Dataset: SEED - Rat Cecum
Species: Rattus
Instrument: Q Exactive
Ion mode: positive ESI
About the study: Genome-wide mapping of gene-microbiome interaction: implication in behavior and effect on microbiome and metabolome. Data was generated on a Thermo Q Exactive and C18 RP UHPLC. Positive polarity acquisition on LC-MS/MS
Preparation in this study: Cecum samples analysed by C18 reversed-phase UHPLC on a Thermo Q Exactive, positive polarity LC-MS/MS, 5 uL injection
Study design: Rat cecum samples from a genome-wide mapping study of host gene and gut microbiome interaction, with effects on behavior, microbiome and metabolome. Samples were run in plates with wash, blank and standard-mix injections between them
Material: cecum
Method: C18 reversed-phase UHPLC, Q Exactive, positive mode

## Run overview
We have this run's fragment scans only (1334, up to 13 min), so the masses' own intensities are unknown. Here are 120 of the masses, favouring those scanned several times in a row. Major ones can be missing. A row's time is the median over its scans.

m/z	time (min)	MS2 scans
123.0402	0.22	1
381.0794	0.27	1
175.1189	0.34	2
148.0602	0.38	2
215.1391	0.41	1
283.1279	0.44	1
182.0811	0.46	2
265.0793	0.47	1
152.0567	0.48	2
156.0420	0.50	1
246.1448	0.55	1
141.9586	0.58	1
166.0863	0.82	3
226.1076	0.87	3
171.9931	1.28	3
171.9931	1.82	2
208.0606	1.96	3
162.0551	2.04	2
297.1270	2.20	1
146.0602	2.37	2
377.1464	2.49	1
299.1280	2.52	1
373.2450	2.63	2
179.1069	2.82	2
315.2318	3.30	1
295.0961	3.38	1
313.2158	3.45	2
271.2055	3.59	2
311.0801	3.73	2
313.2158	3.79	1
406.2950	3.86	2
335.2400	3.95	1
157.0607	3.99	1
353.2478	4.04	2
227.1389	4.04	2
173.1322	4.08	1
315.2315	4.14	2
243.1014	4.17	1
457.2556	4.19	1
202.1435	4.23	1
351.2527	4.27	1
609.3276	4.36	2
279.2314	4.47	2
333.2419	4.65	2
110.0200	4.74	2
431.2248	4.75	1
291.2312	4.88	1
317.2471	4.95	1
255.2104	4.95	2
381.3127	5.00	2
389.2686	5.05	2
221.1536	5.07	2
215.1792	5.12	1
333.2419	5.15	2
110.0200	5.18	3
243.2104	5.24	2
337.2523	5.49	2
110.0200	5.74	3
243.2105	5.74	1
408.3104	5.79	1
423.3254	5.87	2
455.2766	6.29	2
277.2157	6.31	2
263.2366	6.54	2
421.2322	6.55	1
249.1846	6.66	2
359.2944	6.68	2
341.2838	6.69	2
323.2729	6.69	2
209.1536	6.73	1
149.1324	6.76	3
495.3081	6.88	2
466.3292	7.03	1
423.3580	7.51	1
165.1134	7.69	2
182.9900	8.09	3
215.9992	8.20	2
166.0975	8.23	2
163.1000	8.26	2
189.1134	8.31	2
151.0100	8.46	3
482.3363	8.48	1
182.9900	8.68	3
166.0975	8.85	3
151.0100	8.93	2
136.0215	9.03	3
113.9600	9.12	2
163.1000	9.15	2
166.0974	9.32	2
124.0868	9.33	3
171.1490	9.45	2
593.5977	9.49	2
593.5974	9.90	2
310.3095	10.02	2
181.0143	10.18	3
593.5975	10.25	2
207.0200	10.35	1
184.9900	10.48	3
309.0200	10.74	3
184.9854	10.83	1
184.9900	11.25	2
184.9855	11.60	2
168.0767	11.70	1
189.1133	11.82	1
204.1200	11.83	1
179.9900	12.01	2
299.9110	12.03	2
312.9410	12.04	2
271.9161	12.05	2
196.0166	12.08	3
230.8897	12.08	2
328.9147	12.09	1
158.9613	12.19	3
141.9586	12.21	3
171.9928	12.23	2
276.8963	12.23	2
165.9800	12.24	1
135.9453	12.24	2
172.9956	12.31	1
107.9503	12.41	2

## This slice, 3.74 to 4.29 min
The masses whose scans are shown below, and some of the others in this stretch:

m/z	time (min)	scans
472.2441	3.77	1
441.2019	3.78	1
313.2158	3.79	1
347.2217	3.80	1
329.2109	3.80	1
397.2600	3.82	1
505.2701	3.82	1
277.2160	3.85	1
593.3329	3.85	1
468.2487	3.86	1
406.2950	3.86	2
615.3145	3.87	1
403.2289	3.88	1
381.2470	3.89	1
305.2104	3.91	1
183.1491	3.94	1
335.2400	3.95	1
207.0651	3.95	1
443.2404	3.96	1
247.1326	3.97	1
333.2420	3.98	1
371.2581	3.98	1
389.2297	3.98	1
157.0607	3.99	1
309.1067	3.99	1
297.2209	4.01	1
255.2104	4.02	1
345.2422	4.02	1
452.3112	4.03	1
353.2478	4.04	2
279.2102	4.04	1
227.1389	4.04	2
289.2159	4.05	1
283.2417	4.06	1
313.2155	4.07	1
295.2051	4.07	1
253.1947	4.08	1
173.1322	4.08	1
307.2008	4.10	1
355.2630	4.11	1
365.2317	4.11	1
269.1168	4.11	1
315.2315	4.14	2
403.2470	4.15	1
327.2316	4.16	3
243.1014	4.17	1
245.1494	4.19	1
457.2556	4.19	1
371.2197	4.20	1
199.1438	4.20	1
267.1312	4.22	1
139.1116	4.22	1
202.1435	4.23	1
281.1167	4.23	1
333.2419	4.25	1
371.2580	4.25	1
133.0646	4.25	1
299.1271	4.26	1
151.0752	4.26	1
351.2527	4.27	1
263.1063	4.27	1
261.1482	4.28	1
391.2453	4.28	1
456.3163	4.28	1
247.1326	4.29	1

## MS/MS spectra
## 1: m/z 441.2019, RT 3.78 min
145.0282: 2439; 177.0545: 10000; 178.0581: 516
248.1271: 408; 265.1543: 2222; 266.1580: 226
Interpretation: Putatively Diferuloyl putrescine (C24H28N2O6, [M+H]+): COc1cc(C=CC(=O)NCCCCNC(=O)C=Cc2ccc(O)c(OC)c2)ccc1O A positional isomer or stereoisomer could give the same spectrum.
Peak assignments: 265.1543 = C14H21N2O3+ (piece *NCCCCNC(=O)C=Cc1ccc(O)c(OC)c1); 248.1271 = C14H18NO3+ (piece *CCCCNC(=O)C=Cc1ccc(O)c(OC)c1); 177.0545 = C10H9O3+ feruloyl acylium; 145.0282 = C9H5O2+

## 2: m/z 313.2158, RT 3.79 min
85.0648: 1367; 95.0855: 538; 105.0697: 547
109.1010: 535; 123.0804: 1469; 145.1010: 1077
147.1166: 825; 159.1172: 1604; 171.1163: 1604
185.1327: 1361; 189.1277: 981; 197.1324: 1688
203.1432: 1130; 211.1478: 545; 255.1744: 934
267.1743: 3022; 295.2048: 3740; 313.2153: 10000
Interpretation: Ion formula C21H29O2+; adduct and structure open.
Peak assignments: 313.2153 = C21H29O2+ (precursor); 295.2048 = C21H27O+ (H2O lost); 267.1743 = C19H23O+ (C2H6O lost); 255.1744 = C18H23O+ (C3H6O lost); 211.1478 = C16H19+ (C5H10O2 lost); 203.1432 = C14H19O+ (C7H10O lost); 197.1324 = C15H17+ (C6H12O2 lost); 189.1277 = C13H17O+ (C8H12O lost); 185.1327 = C14H17+ (C7H12O2 lost); 171.1163 = C13H15+ (C8H14O2 lost); 159.1172 = C12H15+ (C9H14O2 lost); 147.1166 = C11H15+ (C10H14O2 lost); 145.1010 = C11H13+ (C10H16O2 lost); 123.0804 = C8H11O+ (C13H18O lost); 109.1010 = C8H13+; 105.0697 = C8H9+; 95.0855 = C7H11+; 85.0648 = C5H9O+

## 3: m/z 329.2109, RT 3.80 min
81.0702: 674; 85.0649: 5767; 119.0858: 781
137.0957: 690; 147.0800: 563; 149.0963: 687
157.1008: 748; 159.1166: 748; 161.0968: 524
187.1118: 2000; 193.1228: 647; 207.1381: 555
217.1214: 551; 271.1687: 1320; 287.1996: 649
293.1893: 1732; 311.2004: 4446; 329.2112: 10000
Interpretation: Ion formula C21H29O3+; adduct and structure open.
Peak assignments: 329.2112 = C21H29O3+ (precursor); 311.2004 = C21H27O2+ (H2O lost); 293.1893 = C21H25O+ (2 H2O lost); 287.1996 = C19H27O2+ (C2H2O lost); 271.1687 = C18H23O2+ (C3H6O lost); 217.1214 = C14H17O2+ (C7H12O lost); 207.1381 = C13H19O2+ (C8H10O lost); 193.1228 = C12H17O2+ (C9H12O lost); 187.1118 = C13H15O+ (C8H14O2 lost); 161.0968 = C11H13O+ (C10H16O2 lost); 159.1166 = C12H15+ (C9H14O3 lost); 157.1008 = C12H13+ (C9H16O3 lost); 149.0963 = C10H13O+ (C11H16O2 lost); 147.0800 = C10H11O+ (C11H18O2 lost); 137.0957 = C9H13O+ (C12H16O2 lost); 119.0858 = C9H11+; 85.0649 = C5H9O+; 81.0702 = C6H9+

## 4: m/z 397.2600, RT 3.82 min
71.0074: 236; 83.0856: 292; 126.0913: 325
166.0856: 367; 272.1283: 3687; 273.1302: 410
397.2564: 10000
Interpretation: By mass alone: 126.0913 C7H12NO+, 83.0856 C6H11+.

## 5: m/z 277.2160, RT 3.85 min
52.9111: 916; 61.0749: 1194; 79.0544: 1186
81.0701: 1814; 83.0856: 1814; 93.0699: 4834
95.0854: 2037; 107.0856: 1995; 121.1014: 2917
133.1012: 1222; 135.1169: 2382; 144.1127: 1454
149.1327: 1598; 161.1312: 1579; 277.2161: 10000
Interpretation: Ion formula C18H29O2+; adduct and structure open.
Peak assignments: 277.2161 = C18H29O2+ (precursor); 149.1327 = C11H17+ (C7H12O2 lost); 135.1169 = C10H15+ (C8H14O2 lost); 133.1012 = C10H13+ (C8H16O2 lost); 121.1014 = C9H13+ (C9H16O2 lost); 107.0856 = C8H11+ (C10H18O2 lost); 95.0854 = C7H11+ (C11H18O2 lost); 93.0699 = C7H9+ (C11H20O2 lost); 83.0856 = C6H11+ (C12H18O2 lost); 81.0701 = C6H9+ (C12H20O2 lost); 79.0544 = C6H7+ (C12H22O2 lost)

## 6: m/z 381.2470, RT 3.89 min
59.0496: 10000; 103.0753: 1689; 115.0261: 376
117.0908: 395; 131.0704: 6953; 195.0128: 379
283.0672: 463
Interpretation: Ion C18H37O8+, likely [M+H]+ of C18H36O8; structure open.
Structure candidates for C18H36O8 [M+H]+, most likely first: 0.18 CC(O)COC(C)COC(C)COC(C)COC(C)COC(C)C(=O)O (in silico); 0.05 CC(O)COC(C)COC(C)COC(C)C(=O)OC(C)COC(C)CO; 0.03 CC(O)COC(C)COC(C)COC(C)COC(C)COCCC(=O)O; 0.74 other
Peak assignments: 131.0704 = C6H11O3+; 103.0753 = C5H11O2+; 59.0496 = C3H7O+

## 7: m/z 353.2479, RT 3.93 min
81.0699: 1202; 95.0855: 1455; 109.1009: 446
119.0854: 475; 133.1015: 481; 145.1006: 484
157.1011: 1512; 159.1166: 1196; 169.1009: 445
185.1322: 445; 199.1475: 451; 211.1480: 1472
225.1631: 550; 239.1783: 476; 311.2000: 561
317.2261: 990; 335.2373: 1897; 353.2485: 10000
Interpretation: Ion formula C24H33O2+; adduct and structure open.
Peak assignments: 353.2485 = C24H33O2+ (precursor); 335.2373 = C24H31O+ (H2O lost); 317.2261 = C24H29+ (2 H2O lost); 311.2000 = C21H27O2+ (C3H6 lost); 225.1631 = C17H21+ (C7H12O2 lost); 211.1480 = C16H19+ (C8H14O2 lost); 199.1475 = C15H19+ (C9H14O2 lost); 185.1322 = C14H17+ (C10H16O2 lost); 169.1009 = C13H13+ (C11H20O2 lost); 159.1166 = C12H15+ (C12H18O2 lost); 157.1011 = C12H13+ (C12H20O2 lost); 145.1006 = C11H13+; 133.1015 = C10H13+; 119.0854 = C9H11+; 109.1009 = C8H13+; 95.0855 = C7H11+; 81.0699 = C6H9+

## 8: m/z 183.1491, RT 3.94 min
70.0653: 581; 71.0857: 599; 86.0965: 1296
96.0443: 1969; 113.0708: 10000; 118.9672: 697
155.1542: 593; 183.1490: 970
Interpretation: Ion formula C10H19N2O+; adduct and structure open.
Peak assignments: 183.1490 = C10H19N2O+ (precursor); 155.1542 = C9H19N2+ (CO lost); 113.0708 = C5H9N2O+ (C5H10 lost); 96.0443 = C5H6NO+ (C5H13N lost); 86.0965 = C5H12N+ (C5H7NO lost); 71.0857 = C5H11+ (C5H8N2O lost); 70.0653 = C4H8N+ (C6H11NO lost)

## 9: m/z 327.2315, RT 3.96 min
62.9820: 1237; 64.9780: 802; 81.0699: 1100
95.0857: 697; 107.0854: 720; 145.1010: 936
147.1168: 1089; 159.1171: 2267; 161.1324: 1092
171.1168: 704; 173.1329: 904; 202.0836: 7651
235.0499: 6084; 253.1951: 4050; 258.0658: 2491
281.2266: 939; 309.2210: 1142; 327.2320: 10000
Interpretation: Ion formula C22H31O2+; adduct and structure open.

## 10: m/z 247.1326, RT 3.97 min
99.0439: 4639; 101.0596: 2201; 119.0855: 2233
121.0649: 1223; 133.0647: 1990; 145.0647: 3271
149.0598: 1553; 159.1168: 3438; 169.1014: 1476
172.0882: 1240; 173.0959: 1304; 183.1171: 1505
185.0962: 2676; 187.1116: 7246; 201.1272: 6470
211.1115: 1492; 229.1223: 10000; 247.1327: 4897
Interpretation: Ion formula C15H19O3+; adduct and structure open.
Peak assignments: 247.1327 = C15H19O3+ (precursor); 229.1223 = C15H17O2+ (H2O lost); 211.1115 = C15H15O+ (2 H2O lost); 201.1272 = C14H17O+ (CH2O2 lost); 187.1116 = C13H15O+ (C2H4O2 lost); 185.0962 = C13H13O+ (C2H6O2 lost); 183.1171 = C14H15+ (CH2O2 + H2O lost); 173.0959 = C12H13O+ (C3H6O2 lost); 172.0882 = C12H12O+•; 169.1014 = C13H13+ (C2H6O3 lost); 159.1168 = C12H15+ (C3H4O3 lost); 149.0598 = C9H9O2+ (C6H10O lost); 145.0647 = C10H9O+ (C5H10O2 lost); 133.0647 = C9H9O+ (C6H10O2 lost); 121.0649 = C8H9O+ (C7H10O2 lost); 119.0855 = C9H11+ (C6H8O3 lost); 101.0596 = C5H9O2+ (C10H10O lost); 99.0439 = C5H7O2+ (C10H12O lost)

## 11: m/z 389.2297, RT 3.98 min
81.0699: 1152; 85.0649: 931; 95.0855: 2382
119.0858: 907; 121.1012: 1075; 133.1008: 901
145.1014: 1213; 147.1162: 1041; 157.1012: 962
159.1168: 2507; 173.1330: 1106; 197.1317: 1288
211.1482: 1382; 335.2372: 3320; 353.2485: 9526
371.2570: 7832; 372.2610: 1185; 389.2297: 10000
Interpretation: Ion formula probably C21H34NaO5+. A better scan would help confirm this.

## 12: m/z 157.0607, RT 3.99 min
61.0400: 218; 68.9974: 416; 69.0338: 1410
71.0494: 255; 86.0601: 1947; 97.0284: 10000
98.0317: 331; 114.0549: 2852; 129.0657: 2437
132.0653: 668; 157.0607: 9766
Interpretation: Ion formula C6H9N2O3+; adduct and structure open. Possibly formed in the source.
Peak assignments: 157.0607 = C6H9N2O3+ (precursor); 129.0657 = C5H9N2O2+ (CO lost); 114.0549 = C5H8NO2+ (HNCO lost); 97.0284 = C5H5O2+ (CH4N2O lost); 86.0601 = C4H8NO+ (C2HNO2 lost); 69.0338 = C4H5O+ (C2H4N2O2 lost); 68.9974 = C3HO2+ (C3H8N2O lost)

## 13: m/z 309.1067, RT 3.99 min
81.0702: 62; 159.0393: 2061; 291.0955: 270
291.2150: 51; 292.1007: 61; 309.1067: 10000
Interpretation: Mass differences fit H2O to 291.0955.

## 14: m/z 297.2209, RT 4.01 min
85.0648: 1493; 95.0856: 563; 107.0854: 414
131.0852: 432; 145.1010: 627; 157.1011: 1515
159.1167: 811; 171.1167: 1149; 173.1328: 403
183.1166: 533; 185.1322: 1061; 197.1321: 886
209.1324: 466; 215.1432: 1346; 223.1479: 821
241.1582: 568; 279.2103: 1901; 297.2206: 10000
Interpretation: Ion formula C21H29O+; adduct and structure open.
Peak assignments: 297.2206 = C21H29O+ (precursor); 279.2103 = C21H27+ (H2O lost); 241.1582 = C17H21O+ (C4H8 lost); 223.1479 = C17H19+ (C4H10O lost); 215.1432 = C15H19O+ (C6H10 lost); 209.1324 = C16H17+ (C5H12O lost); 197.1321 = C15H17+ (C6H12O lost); 185.1322 = C14H17+ (C7H12O lost); 183.1166 = C14H15+ (C7H14O lost); 173.1328 = C13H17+ (C8H12O lost); 171.1167 = C13H15+ (C8H14O lost); 159.1167 = C12H15+ (C9H14O lost); 157.1011 = C12H13+ (C9H16O lost); 145.1010 = C11H13+ (C10H16O lost); 131.0852 = C10H11+ (C11H18O lost); 107.0854 = C8H11+ (C13H18O lost); 95.0856 = C7H11+; 85.0648 = C5H9O+

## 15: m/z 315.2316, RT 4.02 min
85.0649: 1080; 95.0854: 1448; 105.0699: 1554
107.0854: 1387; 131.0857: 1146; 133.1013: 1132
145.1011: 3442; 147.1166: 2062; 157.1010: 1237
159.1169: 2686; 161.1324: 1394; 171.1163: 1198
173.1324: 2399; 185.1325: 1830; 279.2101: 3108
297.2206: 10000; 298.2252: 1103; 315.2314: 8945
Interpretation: Ion formula C21H31O2+; adduct and structure open.
Peak assignments: 315.2314 = C21H31O2+ (precursor); 297.2206 = C21H29O+ (H2O lost); 279.2101 = C21H27+ (2 H2O lost); 185.1325 = C14H17+ (C7H14O2 lost); 173.1324 = C13H17+ (C8H14O2 lost); 171.1163 = C13H15+ (C8H16O2 lost); 161.1324 = C12H17+ (C9H14O2 lost); 159.1169 = C12H15+ (C9H16O2 lost); 157.1010 = C12H13+ (C9H18O2 lost); 147.1166 = C11H15+ (C10H16O2 lost); 145.1011 = C11H13+ (C10H18O2 lost); 133.1013 = C10H13+ (C11H18O2 lost); 131.0857 = C10H11+ (C11H20O2 lost); 107.0854 = C8H11+; 105.0699 = C8H9+; 95.0854 = C7H11+; 85.0649 = C5H9O+

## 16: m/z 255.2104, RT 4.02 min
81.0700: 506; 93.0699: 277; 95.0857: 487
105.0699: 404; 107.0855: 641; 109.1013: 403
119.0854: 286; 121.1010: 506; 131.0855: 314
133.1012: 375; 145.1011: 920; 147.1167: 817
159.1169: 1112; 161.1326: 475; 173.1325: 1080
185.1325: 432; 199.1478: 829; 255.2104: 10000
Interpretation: Ion formula C19H27+; adduct and structure open.
Peak assignments: 255.2104 = C19H27+ (precursor); 199.1478 = C15H19+ (C4H8 lost); 185.1325 = C14H17+ (C5H10 lost); 173.1325 = C13H17+ (C6H10 lost); 161.1326 = C12H17+ (C7H10 lost); 159.1169 = C12H15+ (C7H12 lost); 147.1167 = C11H15+ (C8H12 lost); 145.1011 = C11H13+ (C8H14 lost); 133.1012 = C10H13+ (C9H14 lost); 131.0855 = C10H11+ (C9H16 lost); 121.1010 = C9H13+ (C10H14 lost); 119.0854 = C9H11+ (C10H16 lost); 109.1013 = C8H13+ (C11H14 lost); 107.0855 = C8H11+ (C11H16 lost); 105.0699 = C8H9+ (C11H18 lost); 95.0857 = C7H11+ (C12H16 lost); 93.0699 = C7H9+ (C12H18 lost); 81.0700 = C6H9+ (C13H18 lost)

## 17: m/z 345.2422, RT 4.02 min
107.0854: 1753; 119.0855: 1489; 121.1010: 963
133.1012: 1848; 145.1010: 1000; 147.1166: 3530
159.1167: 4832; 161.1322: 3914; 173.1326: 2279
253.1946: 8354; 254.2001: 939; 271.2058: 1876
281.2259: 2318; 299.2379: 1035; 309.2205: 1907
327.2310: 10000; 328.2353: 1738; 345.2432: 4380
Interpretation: Level 3: related to the [M+H-H2O]+ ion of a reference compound, CC1(C(=O)O)CCCC2(C)C1CCC13CC(CCC21)C1(CO)OC31, with +C2H4 (+28.0313 Da). Ion formula C22H33O3+. Treat the relationship as a lead only.
Peak assignments: 345.2432 = C22H33O3+ (precursor); 327.2310 = C22H31O2+ (H2O lost); 309.2205 = C22H29O+ (2 H2O lost); 299.2379 = C21H31O+ (CH2O2 lost); 281.2259 = C21H29+ (CH2O2 + H2O lost); 271.2058 = C19H27O+ (C3H6O2 lost); 253.1946 = C19H25+ (C3H8O3 lost); 173.1326 = C13H17+ (C9H16O3 lost); 161.1322 = C12H17+ (C10H16O3 lost); 159.1167 = C12H15+ (C10H18O3 lost); 147.1166 = C11H15+ (C11H18O3 lost); 145.1010 = C11H13+; 133.1012 = C10H13+; 121.1010 = C9H13+; 119.0855 = C9H11+; 107.0854 = C8H11+

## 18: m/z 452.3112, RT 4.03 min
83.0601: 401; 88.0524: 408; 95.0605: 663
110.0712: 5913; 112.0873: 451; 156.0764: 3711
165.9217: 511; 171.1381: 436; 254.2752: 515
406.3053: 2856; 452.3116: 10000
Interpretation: Ion C24H42N3O5+, likely [M+H]+ of C24H41N3O5; structure open. Class: Carboxylic acids and derivatives.
Structure candidates for C24H41N3O5 [M+H]+, most likely first: 0.12 O=C(O)CCCCCCCCCCCCCCCCC(=O)NC(Cc1cnc[nH]1)C(=O)O (in silico); 0.04 O=C(CCCCCCCC1OC1CCCCCCCCO)NC(Cc1cnc[nH]1)C(=O)O (in silico); 0.84 other
Peak assignments: 452.3116 = C24H42N3O5+ (precursor); 406.3053 = C23H40N3O3+ (CH2O2 lost); 171.1381 = C10H19O2+; 156.0764 = C6H10N3O2+; 112.0873 = C5H10N3+; 110.0712 = C5H8N3+; 95.0605 = C5H7N2+; 83.0601 = C4H7N2+

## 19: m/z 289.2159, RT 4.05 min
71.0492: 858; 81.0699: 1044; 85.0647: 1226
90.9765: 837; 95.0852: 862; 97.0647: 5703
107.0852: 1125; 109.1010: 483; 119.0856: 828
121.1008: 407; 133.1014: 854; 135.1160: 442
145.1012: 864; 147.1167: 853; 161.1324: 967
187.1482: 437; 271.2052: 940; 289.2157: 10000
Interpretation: Ion formula C19H29O2+; adduct and structure open.
Peak assignments: 289.2157 = C19H29O2+ (precursor); 271.2052 = C19H27O+ (H2O lost); 187.1482 = C14H19+ (C5H10O2 lost); 161.1324 = C12H17+ (C7H12O2 lost); 147.1167 = C11H15+ (C8H14O2 lost); 145.1012 = C11H13+ (C8H16O2 lost); 135.1160 = C10H15+ (C9H14O2 lost); 133.1014 = C10H13+ (C9H16O2 lost); 121.1008 = C9H13+ (C10H16O2 lost); 119.0856 = C9H11+ (C10H18O2 lost); 109.1010 = C8H13+ (C11H16O2 lost); 107.0852 = C8H11+ (C11H18O2 lost); 97.0647 = C6H9O+ (C13H20O lost); 95.0852 = C7H11+ (C12H18O2 lost); 85.0647 = C5H9O+; 81.0699 = C6H9+; 71.0492 = C4H7O+

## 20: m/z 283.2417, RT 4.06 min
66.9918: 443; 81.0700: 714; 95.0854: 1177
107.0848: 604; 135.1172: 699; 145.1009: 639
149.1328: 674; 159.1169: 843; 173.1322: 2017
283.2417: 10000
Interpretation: Ion formula probably C21H31+.
Peak assignments: 283.2417 = C21H31+ (precursor); 173.1322 = C13H17+ (C8H14 lost); 159.1169 = C12H15+ (C9H16 lost); 149.1328 = C11H17+ (C10H14 lost); 145.1009 = C11H13+ (C10H18 lost); 135.1172 = C10H15+ (C11H16 lost); 107.0848 = C8H11+ (C13H20 lost); 95.0854 = C7H11+ (C14H20 lost); 81.0700 = C6H9+

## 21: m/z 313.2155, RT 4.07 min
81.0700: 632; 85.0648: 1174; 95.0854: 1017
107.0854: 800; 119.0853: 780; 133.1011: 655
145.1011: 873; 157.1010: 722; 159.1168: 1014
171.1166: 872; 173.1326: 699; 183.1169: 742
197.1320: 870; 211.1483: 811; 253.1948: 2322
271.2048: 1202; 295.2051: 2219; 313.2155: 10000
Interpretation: Ion formula C21H29O2+; adduct and structure open.
Peak assignments: 313.2155 = C21H29O2+ (precursor); 295.2051 = C21H27O+ (H2O lost); 271.2048 = C19H27O+ (C2H2O lost); 253.1948 = C19H25+ (C2H4O2 lost); 211.1483 = C16H19+ (C5H10O2 lost); 197.1320 = C15H17+ (C6H12O2 lost); 183.1169 = C14H15+ (C7H14O2 lost); 173.1326 = C13H17+ (C8H12O2 lost); 171.1166 = C13H15+ (C8H14O2 lost); 159.1168 = C12H15+ (C9H14O2 lost); 157.1010 = C12H13+ (C9H16O2 lost); 145.1011 = C11H13+ (C10H16O2 lost); 133.1011 = C10H13+ (C11H16O2 lost); 119.0853 = C9H11+ (C12H18O2 lost); 107.0854 = C8H11+; 95.0854 = C7H11+; 85.0648 = C5H9O+; 81.0700 = C6H9+

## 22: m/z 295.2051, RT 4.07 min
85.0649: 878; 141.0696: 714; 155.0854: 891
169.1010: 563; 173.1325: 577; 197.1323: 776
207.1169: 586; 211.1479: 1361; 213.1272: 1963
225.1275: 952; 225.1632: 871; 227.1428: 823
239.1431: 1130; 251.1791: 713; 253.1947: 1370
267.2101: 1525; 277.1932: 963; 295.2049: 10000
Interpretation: Ion formula C21H27O+; adduct and structure open.
Peak assignments: 295.2049 = C21H27O+ (precursor); 267.2101 = C20H27+ (CO lost); 253.1947 = C19H25+ (C2H2O lost); 251.1791 = C19H23+ (C2H4O lost); 239.1431 = C17H19O+ (C4H8 lost); 227.1428 = C16H19O+ (C5H8 lost); 225.1632 = C17H21+ (C4H6O lost); 225.1275 = C16H17O+ (C5H10 lost); 213.1272 = C15H17O+ (C6H10 lost); 211.1479 = C16H19+ (C5H8O lost); 207.1169 = C16H15+ (C5H12O lost); 197.1323 = C15H17+ (C6H10O lost); 173.1325 = C13H17+ (C8H10O lost); 169.1010 = C13H13+ (C8H14O lost); 155.0854 = C12H11+ (C9H16O lost); 141.0696 = C11H9+ (C10H18O lost); 85.0649 = C5H9O+

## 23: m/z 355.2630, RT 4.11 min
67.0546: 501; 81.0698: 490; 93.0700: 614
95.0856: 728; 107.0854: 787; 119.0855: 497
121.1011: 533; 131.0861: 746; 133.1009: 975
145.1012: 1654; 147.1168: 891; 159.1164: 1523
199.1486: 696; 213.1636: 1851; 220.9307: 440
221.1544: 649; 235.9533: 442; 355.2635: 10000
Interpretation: Ion formula C24H35O2+; adduct and structure open.
Peak assignments: 355.2635 = C24H35O2+ (precursor); 221.1544 = C14H21O2+ (C10H14 lost); 213.1636 = C16H21+ (C8H14O2 lost); 199.1486 = C15H19+ (C9H16O2 lost); 159.1164 = C12H15+ (C12H20O2 lost); 147.1168 = C11H15+; 145.1012 = C11H13+; 133.1009 = C10H13+; 131.0861 = C10H11+; 121.1011 = C9H13+; 119.0855 = C9H11+; 107.0854 = C8H11+; 95.0856 = C7H11+; 93.0700 = C7H9+; 81.0698 = C6H9+; 67.0546 = C5H7+

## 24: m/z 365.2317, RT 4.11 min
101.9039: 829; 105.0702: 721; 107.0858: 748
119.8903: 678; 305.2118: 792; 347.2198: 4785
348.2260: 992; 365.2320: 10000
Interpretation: Ion formula probably C21H33O5+. A better scan would help confirm this.

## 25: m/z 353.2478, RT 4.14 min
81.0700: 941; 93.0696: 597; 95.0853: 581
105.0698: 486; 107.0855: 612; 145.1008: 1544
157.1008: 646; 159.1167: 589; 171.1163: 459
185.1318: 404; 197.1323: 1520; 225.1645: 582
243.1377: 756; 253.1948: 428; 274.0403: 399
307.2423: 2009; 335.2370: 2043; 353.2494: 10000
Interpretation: Ion formula C24H33O2+; adduct and structure open.
Peak assignments: 353.2494 = C24H33O2+ (precursor); 335.2370 = C24H31O+ (H2O lost); 307.2423 = C23H31+ (CH2O2 lost); 253.1948 = C19H25+ (C5H8O2 lost); 243.1377 = C16H19O2+ (C8H14 lost); 225.1645 = C17H21+ (C7H12O2 lost); 197.1323 = C15H17+ (C9H16O2 lost); 185.1318 = C14H17+ (C10H16O2 lost); 171.1163 = C13H15+ (C11H18O2 lost); 159.1167 = C12H15+ (C12H18O2 lost); 157.1008 = C12H13+ (C12H20O2 lost); 145.1008 = C11H13+; 107.0855 = C8H11+; 105.0698 = C8H9+; 95.0853 = C7H11+; 93.0696 = C7H9+; 81.0700 = C6H9+

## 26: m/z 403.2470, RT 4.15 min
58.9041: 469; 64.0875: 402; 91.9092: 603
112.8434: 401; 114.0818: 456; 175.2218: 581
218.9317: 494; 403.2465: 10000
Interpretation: Ion formula C24H35O5+; adduct and structure open. A better scan would help confirm this.

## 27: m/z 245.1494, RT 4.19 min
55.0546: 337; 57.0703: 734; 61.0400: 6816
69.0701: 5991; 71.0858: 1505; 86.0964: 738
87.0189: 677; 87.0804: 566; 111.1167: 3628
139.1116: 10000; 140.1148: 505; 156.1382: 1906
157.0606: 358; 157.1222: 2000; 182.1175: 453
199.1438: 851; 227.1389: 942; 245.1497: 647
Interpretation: Tentatively 2-(carbamoylcarbamoyl)-2-ethyl-3-methylhexanoic acid, CCCC(C)C(CC)(C(=O)O)C(=O)NC(N)=O (C11H20N2O4, [M+H]+). Class: Carboxylic acids and derivatives.
Structure candidates for C11H20N2O4 [M+H]+, most likely first: 0.67 2-(carbamoylcarbamoyl)-2-ethyl-3-methylhexanoic acid, CCCC(C)C(CC)(C(=O)O)C(=O)NC(N)=O; 0.33 other
Peak assignments: 245.1497 = C11H21N2O4+ (precursor); 227.1389 = C11H19N2O3+ (H2O lost); 199.1438 = C10H19N2O2+ (CH2O2 lost); 182.1175 = C10H16NO2+ (CH5NO2 lost); 157.1222 = C9H17O2+ (C2H4N2O2 lost); 156.1382 = C9H18NO+ (C2H3NO3 lost); 139.1116 = C9H15O+ (C2H6N2O3 lost); 111.1167 = C8H15+ (C3H6N2O4 lost); 87.0804 = C5H11O+ (C6H10N2O3 lost); 87.0189 = C2H3N2O2+ (C9H18O2 lost); 86.0964 = C5H12N+ (C6H9NO4 lost); 71.0858 = C5H11+ (C6H10N2O4 lost); 69.0701 = C5H9+ (C6H12N2O4 lost); 57.0703 = C4H9+ (C7H12N2O4 lost)

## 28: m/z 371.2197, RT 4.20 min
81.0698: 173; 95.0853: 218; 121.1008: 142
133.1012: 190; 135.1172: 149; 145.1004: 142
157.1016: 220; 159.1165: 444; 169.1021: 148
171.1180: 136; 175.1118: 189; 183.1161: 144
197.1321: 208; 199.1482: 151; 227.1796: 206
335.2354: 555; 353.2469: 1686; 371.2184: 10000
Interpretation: By mass alone: 159.1165 C12H15+, 157.1016 C12H13+, 135.1172 C10H15+, 133.1012 C10H13+, 121.1008 C9H13+, 95.0853 C7H11+, 81.0698 C6H9+.

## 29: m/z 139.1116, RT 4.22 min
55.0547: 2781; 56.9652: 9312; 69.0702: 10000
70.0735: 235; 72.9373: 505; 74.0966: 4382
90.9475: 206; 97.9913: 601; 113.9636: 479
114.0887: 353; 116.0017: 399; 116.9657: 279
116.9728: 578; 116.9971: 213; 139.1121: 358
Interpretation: Ion formula C9H15O+; adduct and structure open. Much of the strong signal is not assigned to this ion.

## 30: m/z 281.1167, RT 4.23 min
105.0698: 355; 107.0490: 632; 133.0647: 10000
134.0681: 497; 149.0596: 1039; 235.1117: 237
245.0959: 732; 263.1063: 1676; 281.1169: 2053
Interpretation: Ion formula C18H17O3+; adduct and structure open.
Peak assignments: 281.1169 = C18H17O3+ (precursor); 263.1063 = C18H15O2+ (H2O lost); 245.0959 = C18H13O+ (2 H2O lost); 149.0596 = C9H9O2+ (C9H8O lost); 133.0647 = C9H9O+ (C9H8O2 lost); 107.0490 = C7H7O+ (C11H10O2 lost)

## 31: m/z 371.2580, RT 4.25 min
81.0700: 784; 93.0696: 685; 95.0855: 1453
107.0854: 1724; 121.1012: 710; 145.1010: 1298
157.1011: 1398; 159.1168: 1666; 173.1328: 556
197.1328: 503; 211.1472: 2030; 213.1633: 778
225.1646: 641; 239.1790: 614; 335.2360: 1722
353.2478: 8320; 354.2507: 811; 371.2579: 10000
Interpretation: Level 3: related to the [M+H-H2O]+ ion of ChenoDeoxyCholic acid, CC(CCC(=O)O)C1CCC2C3C(O)CC4CC(O)CCC4(C)C3CCC12C, with -H4 (-4.0313 Da). That gives C24H35O3+. The formula is firmer than the structure.
Peak assignments: 371.2579 = C24H35O3+ (precursor); 353.2478 = C24H33O2+ (H2O lost); 335.2360 = C24H31O+ (2 H2O lost); 239.1790 = C18H23+ (C6H12O3 lost); 225.1646 = C17H21+ (C7H14O3 lost); 213.1633 = C16H21+ (C8H14O3 lost); 211.1472 = C16H19+ (C8H16O3 lost); 197.1328 = C15H17+ (C9H18O3 lost); 173.1328 = C13H17+ (C11H18O3 lost); 159.1168 = C12H15+; 157.1011 = C12H13+; 145.1010 = C11H13+; 121.1012 = C9H13+; 107.0854 = C8H11+; 95.0855 = C7H11+; 93.0696 = C7H9+; 81.0700 = C6H9+

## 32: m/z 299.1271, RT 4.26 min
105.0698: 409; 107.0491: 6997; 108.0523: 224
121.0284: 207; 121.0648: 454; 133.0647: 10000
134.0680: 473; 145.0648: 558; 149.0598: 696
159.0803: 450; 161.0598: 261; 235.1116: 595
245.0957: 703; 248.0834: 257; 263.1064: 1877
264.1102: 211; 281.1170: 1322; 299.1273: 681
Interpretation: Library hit: Enterolactone; C18H18O4; [M+H]+; O=C1OCC(Cc2cccc(O)c2)C1Cc1cccc(O)c1.
Peak assignments: 299.1273 = C18H19O4+ (precursor); 281.1170 = C18H17O3+ (H2O lost); 263.1064 = C18H15O2+ (2 H2O lost); 245.0957 = C18H13O+ (3 H2O lost); 235.1116 = C17H15O+ (CH2O2 + H2O lost); 161.0598 = C10H9O2+ (C8H10O2 lost); 159.0803 = C11H11O+ (C7H8O3 lost); 149.0598 = C9H9O2+ (C9H10O2 lost); 145.0648 = C10H9O+ (C8H10O3 lost); 133.0647 = C9H9O+ (C9H10O3 lost); 121.0648 = C8H9O+ (C10H10O3 lost); 121.0284 = C7H5O2+ (C11H14O2 lost); 107.0491 = C7H7O+ (piece *Cc1cccc(O)c1); 105.0698 = C8H9+ (C10H10O4 lost)

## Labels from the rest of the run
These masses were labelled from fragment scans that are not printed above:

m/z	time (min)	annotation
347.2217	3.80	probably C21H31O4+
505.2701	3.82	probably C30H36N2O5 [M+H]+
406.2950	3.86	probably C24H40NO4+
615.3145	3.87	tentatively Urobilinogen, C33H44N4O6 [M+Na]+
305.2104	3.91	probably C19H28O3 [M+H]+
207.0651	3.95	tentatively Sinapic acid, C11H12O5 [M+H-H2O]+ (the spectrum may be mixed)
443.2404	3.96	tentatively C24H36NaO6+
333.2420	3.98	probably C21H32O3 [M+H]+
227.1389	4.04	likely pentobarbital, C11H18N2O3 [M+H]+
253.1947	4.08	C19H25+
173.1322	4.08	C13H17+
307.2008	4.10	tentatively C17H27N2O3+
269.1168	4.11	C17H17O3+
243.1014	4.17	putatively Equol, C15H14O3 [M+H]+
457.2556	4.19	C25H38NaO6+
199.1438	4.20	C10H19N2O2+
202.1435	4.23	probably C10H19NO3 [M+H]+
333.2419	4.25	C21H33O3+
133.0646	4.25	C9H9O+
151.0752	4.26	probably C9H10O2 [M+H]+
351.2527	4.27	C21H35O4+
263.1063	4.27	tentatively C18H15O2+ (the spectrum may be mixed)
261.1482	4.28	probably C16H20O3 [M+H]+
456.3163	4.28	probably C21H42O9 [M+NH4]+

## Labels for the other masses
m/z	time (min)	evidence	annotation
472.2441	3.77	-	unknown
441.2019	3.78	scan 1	putatively Diferuloyl putrescine, C24H28N2O6 [M+H]+
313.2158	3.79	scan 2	C21H29O2+
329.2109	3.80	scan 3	C21H29O3+
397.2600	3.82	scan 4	unknown
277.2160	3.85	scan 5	C18H29O2+
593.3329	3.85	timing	probably [M+H]+ of the molecule that gives 615.3145 (tentatively Urobilinogen)
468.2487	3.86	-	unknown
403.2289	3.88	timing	probably [M+Na]+ of the molecule that gives 381.2470 (C18H36O8)
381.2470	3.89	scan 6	probably C18H36O8 [M+H]+
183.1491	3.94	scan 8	C10H19N2O+
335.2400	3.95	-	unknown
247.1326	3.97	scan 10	C15H19O3+
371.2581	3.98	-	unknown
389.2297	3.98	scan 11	tentatively C21H34NaO5+
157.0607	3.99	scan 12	C6H9N2O3+
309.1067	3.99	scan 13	unknown
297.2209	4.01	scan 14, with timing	probably [M+H-2H2O]+ of the molecule that gives 333.2420 (C21H32O3)
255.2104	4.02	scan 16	C19H27+
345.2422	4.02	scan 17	C22H33O3+
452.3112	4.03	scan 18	probably C24H41N3O5 [M+H]+
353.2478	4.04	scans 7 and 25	C24H33O2+
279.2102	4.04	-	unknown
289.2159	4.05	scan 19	C19H29O2+
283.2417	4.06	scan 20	tentatively C21H31+
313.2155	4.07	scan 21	C21H29O2+
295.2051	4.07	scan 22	C21H27O+
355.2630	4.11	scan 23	C24H35O2+
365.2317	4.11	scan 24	tentatively C21H33O5+
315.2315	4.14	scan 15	C21H31O2+
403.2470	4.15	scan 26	probably C24H35O5+
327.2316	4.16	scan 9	probably C22H31O2+
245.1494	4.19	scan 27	tentatively 2-(carbamoylcarbamoyl)-2-ethyl-3-methylhexanoic acid, C11H20N2O4 [M+H]+
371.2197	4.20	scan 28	unknown
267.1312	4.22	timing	probably [M+Na]+ of the molecule that gives 245.1494 (C11H20N2O4)
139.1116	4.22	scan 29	probably C9H15O+ (the spectrum may be mixed)
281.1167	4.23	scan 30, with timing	probably [M+H-H2O]+ of the molecule that gives 299.1271 (putatively Enterolactone)
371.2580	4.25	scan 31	C24H35O3+
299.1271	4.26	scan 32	putatively Enterolactone, C18H18O4 [M+H]+
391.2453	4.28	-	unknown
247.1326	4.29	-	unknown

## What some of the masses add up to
- At 3.87 min, 2 masses probably come from one molecule, tentatively Urobilinogen (C33H44N4O6): 615.3145 [M+Na]+ and 593.3329 [M+H]+.
- At 3.89 min, 2 masses probably come from one molecule, C18H36O8: 381.2470 [M+H]+ and 403.2289 [M+Na]+.
- At 3.98 min, 2 masses probably come from one molecule, C21H32O3: 333.2420 [M+H]+ and 297.2209 [M+H-2H2O]+.
- At 4.19 min, 2 masses probably come from one molecule, tentatively 2-(carbamoylcarbamoyl)-2-ethyl-3-methylhexanoic acid (C11H20N2O4): 245.1494 [M+H]+ and 267.1312 [M+Na]+.
- At 4.26 min, 2 masses probably come from one molecule, putatively Enterolactone (C18H18O4): 299.1271 [M+H]+ and 281.1167 [M+H-H2O]+.